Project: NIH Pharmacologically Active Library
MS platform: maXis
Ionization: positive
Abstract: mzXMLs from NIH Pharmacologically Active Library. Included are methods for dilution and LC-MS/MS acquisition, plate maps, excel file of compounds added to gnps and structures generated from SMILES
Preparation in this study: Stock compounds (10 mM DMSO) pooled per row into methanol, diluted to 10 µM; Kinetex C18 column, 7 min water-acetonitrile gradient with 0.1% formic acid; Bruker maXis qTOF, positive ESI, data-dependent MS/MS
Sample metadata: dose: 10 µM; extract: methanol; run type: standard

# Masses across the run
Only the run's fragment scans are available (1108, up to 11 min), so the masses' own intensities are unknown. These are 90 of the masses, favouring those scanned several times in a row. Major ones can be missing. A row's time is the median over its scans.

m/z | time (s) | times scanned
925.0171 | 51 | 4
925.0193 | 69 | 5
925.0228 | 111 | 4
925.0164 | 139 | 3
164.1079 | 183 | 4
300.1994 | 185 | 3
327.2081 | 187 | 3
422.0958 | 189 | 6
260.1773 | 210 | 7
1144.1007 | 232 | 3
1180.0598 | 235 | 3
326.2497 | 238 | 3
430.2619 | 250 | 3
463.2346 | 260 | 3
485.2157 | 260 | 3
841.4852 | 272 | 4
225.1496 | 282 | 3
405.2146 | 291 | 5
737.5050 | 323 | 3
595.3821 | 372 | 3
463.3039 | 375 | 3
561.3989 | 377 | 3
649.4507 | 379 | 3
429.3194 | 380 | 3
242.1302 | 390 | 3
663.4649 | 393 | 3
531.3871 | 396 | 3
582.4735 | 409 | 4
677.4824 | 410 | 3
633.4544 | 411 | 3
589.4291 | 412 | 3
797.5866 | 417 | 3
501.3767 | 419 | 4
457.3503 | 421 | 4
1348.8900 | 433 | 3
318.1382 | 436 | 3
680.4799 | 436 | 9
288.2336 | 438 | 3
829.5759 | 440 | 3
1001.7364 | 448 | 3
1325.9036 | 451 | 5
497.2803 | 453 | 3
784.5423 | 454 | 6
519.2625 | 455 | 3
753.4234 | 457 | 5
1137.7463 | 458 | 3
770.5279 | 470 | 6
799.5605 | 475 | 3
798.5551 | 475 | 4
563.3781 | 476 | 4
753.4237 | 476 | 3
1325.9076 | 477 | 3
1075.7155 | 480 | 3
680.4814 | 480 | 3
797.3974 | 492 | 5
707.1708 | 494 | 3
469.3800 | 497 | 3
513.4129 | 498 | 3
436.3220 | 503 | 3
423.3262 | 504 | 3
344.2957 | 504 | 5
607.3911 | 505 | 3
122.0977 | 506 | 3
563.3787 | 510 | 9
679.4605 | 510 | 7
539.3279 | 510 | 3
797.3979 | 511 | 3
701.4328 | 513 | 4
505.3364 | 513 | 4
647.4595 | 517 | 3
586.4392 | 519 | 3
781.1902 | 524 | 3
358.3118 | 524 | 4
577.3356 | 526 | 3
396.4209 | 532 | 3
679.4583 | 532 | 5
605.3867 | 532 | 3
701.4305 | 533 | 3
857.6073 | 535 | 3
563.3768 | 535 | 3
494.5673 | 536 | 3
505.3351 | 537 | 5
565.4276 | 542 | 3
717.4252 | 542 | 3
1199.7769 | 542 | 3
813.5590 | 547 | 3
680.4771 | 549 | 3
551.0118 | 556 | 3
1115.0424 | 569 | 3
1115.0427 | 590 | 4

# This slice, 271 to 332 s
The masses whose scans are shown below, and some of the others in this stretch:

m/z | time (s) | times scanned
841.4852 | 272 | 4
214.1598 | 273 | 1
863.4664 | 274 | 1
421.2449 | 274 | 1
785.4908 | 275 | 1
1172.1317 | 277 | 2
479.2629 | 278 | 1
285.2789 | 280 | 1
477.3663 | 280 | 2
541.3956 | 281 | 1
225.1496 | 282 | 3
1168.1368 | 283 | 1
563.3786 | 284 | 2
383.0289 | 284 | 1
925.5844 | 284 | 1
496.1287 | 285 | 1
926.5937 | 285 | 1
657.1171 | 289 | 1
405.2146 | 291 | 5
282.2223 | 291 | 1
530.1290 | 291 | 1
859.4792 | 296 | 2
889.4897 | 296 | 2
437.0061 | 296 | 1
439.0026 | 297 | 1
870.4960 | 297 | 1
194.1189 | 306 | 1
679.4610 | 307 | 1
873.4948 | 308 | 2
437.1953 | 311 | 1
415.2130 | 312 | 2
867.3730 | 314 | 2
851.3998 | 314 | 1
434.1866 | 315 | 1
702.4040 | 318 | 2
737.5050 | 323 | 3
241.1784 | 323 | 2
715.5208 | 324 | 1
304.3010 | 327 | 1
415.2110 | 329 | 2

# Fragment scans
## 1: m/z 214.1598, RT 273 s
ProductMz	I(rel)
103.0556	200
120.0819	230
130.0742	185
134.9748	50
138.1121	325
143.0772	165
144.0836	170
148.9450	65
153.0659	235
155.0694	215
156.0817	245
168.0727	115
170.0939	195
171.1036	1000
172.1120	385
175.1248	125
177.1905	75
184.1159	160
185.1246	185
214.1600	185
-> Tentative composition C15H20N+. Confidence 0.73.
Ranked candidates for C15H19N [M+H]+: Herbindole A, Cc1c2c(c3[nH]ccc3c1C)C(C)CC2C: 11%; 4-ethyl-6,8-dimethyl-1,6,7,8-tetrahydrocyclopenta[g]indole, CCc1cc2c(c3[nH]ccc13)C(C)CC2C: 10%; CC=Cc1c(CC)c2n3c1C=CC3CCC2 (in silico): 4%; not listed: 75%
Peaks: 214.1600 C15H20N+ (precursor); 172.1120 C12H14N+ loss of C3H6; 170.0939 C12H12N+ loss of C3H8; 156.0817 C11H10N+ loss of C4H10; 120.0819 C8H10N+ loss of C7H10; 103.0556 C8H7+ loss of C7H13N

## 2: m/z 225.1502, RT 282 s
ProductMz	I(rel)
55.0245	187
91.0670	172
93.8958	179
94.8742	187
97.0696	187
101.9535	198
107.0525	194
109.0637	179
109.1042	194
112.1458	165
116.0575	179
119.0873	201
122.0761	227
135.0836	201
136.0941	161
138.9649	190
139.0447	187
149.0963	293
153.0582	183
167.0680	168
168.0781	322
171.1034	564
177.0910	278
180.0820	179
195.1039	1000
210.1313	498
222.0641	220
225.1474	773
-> Tentative composition C13H21O3+. This scan alone may not settle the call. Much of the strong signal is not assigned to this ion.

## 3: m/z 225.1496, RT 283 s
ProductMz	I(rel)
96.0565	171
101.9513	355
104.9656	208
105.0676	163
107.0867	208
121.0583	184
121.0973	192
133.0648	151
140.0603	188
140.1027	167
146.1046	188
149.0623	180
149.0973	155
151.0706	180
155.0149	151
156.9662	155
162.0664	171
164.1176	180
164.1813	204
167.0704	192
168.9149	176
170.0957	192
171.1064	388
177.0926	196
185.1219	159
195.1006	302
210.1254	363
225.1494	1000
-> Tentative composition C13H21O3+. This scan alone may not settle the call. Much of the strong signal is not assigned to this ion.

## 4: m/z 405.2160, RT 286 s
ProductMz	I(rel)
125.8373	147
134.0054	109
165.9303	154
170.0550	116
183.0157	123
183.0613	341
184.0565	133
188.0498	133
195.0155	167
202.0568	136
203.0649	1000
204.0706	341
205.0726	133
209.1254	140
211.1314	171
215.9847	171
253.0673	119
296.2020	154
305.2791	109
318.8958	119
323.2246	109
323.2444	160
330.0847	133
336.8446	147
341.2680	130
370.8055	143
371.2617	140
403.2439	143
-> Tentatively flunarizine, Fc1ccc(C(c2ccc(F)cc2)N2CCN(CC=Cc3ccccc3)CC2)cc1 (C26H26F2N2, [M+H]+). Much of the strong signal is not assigned to this ion.

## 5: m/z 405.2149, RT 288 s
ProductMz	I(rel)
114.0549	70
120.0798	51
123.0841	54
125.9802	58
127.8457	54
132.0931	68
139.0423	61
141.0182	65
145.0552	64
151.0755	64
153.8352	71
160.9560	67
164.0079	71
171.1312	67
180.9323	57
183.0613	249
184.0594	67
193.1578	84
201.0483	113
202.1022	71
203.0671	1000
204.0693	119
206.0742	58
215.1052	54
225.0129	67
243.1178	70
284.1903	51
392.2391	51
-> Tentatively flunarizine, Fc1ccc(C(c2ccc(F)cc2)N2CCN(CC=Cc3ccccc3)CC2)cc1 (C26H26F2N2, [M+H]+). Confidence 0.61. Class: Benzene and substituted derivatives.
Ranked candidates for C26H26F2N2 [M+H]+: flunarizine, Fc1ccc(C(c2ccc(F)cc2)N2CCN(CC=Cc3ccccc3)CC2)cc1: 61%; not listed: 39%
Peaks: 243.1178 C19H15+ loss of C7H12F2N2; 203.0671 C13H9F2+; 202.1022 C13H13FN+; 201.0483 C13H7F2+; 183.0613 C13H8F+; 145.0552 C6H7F2N2+; 120.0798 C8H10N+

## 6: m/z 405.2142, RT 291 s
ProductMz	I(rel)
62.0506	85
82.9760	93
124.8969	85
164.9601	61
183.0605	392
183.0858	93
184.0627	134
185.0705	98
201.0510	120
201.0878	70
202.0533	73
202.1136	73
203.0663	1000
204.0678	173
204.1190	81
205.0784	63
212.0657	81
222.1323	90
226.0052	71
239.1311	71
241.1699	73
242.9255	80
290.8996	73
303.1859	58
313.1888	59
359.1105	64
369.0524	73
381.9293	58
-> Tentatively flunarizine, Fc1ccc(C(c2ccc(F)cc2)N2CCN(CC=Cc3ccccc3)CC2)cc1 (C26H26F2N2, [M+H]+). Confidence 0.61. Class: Benzene and substituted derivatives.
Ranked candidates for C26H26F2N2 [M+H]+: flunarizine, Fc1ccc(C(c2ccc(F)cc2)N2CCN(CC=Cc3ccccc3)CC2)cc1: 61%; not listed: 39%
Peaks: 303.1859 C21H23N2+ loss of C5H4F2; 241.1699 C16H21N2+ loss of C10H6F2; 204.1190 C13H15FN+; 203.0663 C13H9F2+; 201.0510 C13H7F2+; 183.0605 C13H8F+

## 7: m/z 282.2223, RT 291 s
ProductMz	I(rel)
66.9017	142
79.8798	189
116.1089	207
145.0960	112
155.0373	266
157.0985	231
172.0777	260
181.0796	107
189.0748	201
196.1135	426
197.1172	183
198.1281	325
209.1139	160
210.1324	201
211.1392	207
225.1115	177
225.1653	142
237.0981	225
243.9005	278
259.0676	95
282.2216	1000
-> Tentative composition C20H28N+. Much of the strong signal is not assigned to this ion.

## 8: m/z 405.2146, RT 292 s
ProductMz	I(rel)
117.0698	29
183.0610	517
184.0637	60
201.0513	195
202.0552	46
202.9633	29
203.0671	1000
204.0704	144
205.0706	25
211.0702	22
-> Tentatively flunarizine, Fc1ccc(C(c2ccc(F)cc2)N2CCN(CC=Cc3ccccc3)CC2)cc1 (C26H26F2N2, [M+H]+). Confidence 0.67. Class: Benzene and substituted derivatives.
Ranked candidates for C26H26F2N2 [M+H]+: flunarizine, Fc1ccc(C(c2ccc(F)cc2)N2CCN(CC=Cc3ccccc3)CC2)cc1: 67%; not listed: 33%
Peaks: 203.0671 C13H9F2+; 201.0513 C13H7F2+; 183.0610 C13H8F+

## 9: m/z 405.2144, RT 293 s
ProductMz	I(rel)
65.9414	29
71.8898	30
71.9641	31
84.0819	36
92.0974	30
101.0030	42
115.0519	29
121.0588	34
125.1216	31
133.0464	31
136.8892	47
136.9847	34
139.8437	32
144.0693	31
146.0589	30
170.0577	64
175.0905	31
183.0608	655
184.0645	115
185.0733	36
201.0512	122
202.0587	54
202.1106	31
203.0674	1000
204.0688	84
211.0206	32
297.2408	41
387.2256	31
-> Tentatively flunarizine, Fc1ccc(C(c2ccc(F)cc2)N2CCN(CC=Cc3ccccc3)CC2)cc1 (C26H26F2N2, [M+H]+). Confidence 0.65.
Ranked candidates for C26H26F2N2 [M+H]+: flunarizine, Fc1ccc(C(c2ccc(F)cc2)N2CCN(CC=Cc3ccccc3)CC2)cc1: 65%; not listed: 35%
Peaks: 203.0674 C13H9F2+; 201.0512 C13H7F2+; 183.0608 C13H8F+

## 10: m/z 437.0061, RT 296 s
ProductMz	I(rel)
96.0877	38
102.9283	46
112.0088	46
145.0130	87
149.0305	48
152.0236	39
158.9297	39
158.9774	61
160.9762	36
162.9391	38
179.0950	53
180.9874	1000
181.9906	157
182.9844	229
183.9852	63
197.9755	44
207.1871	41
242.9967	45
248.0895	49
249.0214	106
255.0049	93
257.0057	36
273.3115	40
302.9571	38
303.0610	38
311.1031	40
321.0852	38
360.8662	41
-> Likely Sertaconazole, Clc1ccc(C(Cn2ccnc2)OCc2csc3c(Cl)cccc23)c(Cl)c1 or a close isomer (C20H15Cl3N2OS, [M+H]+). Confidence 0.79.
Ranked candidates for C20H15Cl3N2OS [M+H]+: Sertaconazole, Clc1ccc(C(Cn2ccnc2)OCc2csc3c(Cl)cccc23)c(Cl)c1: 19%; not listed: 81%
Peaks: 180.9874 C9H6ClS+

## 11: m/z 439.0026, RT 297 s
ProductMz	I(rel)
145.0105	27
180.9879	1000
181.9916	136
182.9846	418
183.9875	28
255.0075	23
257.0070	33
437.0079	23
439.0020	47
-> Reads as inorganic or metal-containing ion. Confidence 0.80.

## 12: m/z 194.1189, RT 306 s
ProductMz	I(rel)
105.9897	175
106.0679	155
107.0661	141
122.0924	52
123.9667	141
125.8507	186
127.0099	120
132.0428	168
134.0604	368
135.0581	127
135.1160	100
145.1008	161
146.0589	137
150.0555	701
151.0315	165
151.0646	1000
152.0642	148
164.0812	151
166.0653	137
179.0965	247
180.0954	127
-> The ion is C11H16NO2+. Much of the strong signal is not assigned to this ion.

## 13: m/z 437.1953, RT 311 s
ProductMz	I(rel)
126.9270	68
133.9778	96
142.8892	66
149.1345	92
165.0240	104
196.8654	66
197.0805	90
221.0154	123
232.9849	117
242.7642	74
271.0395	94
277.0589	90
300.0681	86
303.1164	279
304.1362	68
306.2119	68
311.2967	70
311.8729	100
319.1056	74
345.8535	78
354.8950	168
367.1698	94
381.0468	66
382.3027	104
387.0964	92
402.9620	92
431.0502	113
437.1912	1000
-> Tentative composition C24H30NaO6+. Another ion of the same compound would help confirm this.

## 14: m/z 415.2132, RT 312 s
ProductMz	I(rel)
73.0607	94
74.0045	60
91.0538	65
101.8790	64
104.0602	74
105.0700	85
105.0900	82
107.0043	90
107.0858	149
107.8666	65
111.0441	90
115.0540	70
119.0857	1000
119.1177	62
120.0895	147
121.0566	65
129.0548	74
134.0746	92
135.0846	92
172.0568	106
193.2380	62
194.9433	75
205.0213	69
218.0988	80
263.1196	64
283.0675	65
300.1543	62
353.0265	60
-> The ion is C24H31O6+. This scan alone may not settle the call. Confidence 0.91.
Peaks: 129.0548 C6H9O3+; 119.0857 C9H11+; 115.0540 C9H7+; 111.0441 C6H7O2+; 107.0858 C8H11+; 105.0900 C5H13O2+; 105.0700 C8H9+; 91.0538 C7H7+

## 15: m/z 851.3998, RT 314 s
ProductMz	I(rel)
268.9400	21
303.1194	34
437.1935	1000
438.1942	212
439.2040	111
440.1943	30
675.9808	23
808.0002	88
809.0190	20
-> Tentative composition C48H60NaO12+. Confidence 0.79.

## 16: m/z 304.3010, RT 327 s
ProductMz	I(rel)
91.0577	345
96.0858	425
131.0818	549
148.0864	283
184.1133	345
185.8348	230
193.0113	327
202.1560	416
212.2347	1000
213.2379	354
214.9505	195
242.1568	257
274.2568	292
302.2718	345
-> Tentative composition C21H38N+. Much of the strong signal is not assigned to this ion.

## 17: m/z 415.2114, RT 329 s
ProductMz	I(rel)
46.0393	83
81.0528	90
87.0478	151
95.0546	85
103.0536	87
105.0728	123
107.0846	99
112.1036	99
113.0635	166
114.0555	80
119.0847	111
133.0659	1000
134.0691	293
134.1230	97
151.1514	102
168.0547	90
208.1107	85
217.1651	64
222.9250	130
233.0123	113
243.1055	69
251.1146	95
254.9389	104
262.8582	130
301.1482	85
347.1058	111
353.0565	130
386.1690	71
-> Tentative composition C22H32NaO6+. This scan alone may not settle the call.

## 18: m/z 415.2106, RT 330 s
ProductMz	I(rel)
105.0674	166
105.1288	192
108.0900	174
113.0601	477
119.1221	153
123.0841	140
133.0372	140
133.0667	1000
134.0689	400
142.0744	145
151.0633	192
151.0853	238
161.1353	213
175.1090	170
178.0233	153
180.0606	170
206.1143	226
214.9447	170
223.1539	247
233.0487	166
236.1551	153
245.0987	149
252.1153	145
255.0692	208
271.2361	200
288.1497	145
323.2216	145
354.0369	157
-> Tentative composition C22H32NaO6+. This scan alone may not settle the call. Much of the strong signal is not assigned to this ion.

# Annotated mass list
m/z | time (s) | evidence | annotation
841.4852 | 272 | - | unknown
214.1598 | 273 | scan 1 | tentatively C15H20N+
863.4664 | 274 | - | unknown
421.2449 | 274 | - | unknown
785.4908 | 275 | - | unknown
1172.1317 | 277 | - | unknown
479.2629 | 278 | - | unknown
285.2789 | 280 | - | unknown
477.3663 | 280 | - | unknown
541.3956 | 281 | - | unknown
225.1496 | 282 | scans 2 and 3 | tentatively C13H21O3+ (the spectrum may be mixed)
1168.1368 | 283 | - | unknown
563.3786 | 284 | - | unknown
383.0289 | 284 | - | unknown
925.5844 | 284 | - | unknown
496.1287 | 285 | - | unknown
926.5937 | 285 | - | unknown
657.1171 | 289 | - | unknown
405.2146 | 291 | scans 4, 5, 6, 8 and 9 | tentatively flunarizine, C26H26F2N2 [M+H]+ (the spectrum may be mixed)
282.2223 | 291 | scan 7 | tentatively C20H28N+ (the spectrum may be mixed)
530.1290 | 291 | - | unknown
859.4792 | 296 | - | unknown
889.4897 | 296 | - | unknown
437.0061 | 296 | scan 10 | likely Sertaconazole or an isomer, C20H15Cl3N2OS [M+H]+
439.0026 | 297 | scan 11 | probably an inorganic or metal-containing ion
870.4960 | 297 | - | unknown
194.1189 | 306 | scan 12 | probably C11H16NO2+ (the spectrum may be mixed)
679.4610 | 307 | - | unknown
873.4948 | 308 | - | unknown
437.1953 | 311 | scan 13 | tentatively C24H30NaO6+
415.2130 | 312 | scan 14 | probably C24H31O6+
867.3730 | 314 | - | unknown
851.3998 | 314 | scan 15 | tentatively C48H60NaO12+
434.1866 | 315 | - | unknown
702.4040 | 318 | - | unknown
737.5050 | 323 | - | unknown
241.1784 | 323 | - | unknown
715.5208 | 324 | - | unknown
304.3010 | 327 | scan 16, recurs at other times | tentatively C21H38N+ (the spectrum may be mixed) (perhaps background, or a peak's tail)
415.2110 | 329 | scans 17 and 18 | tentatively C22H32NaO6+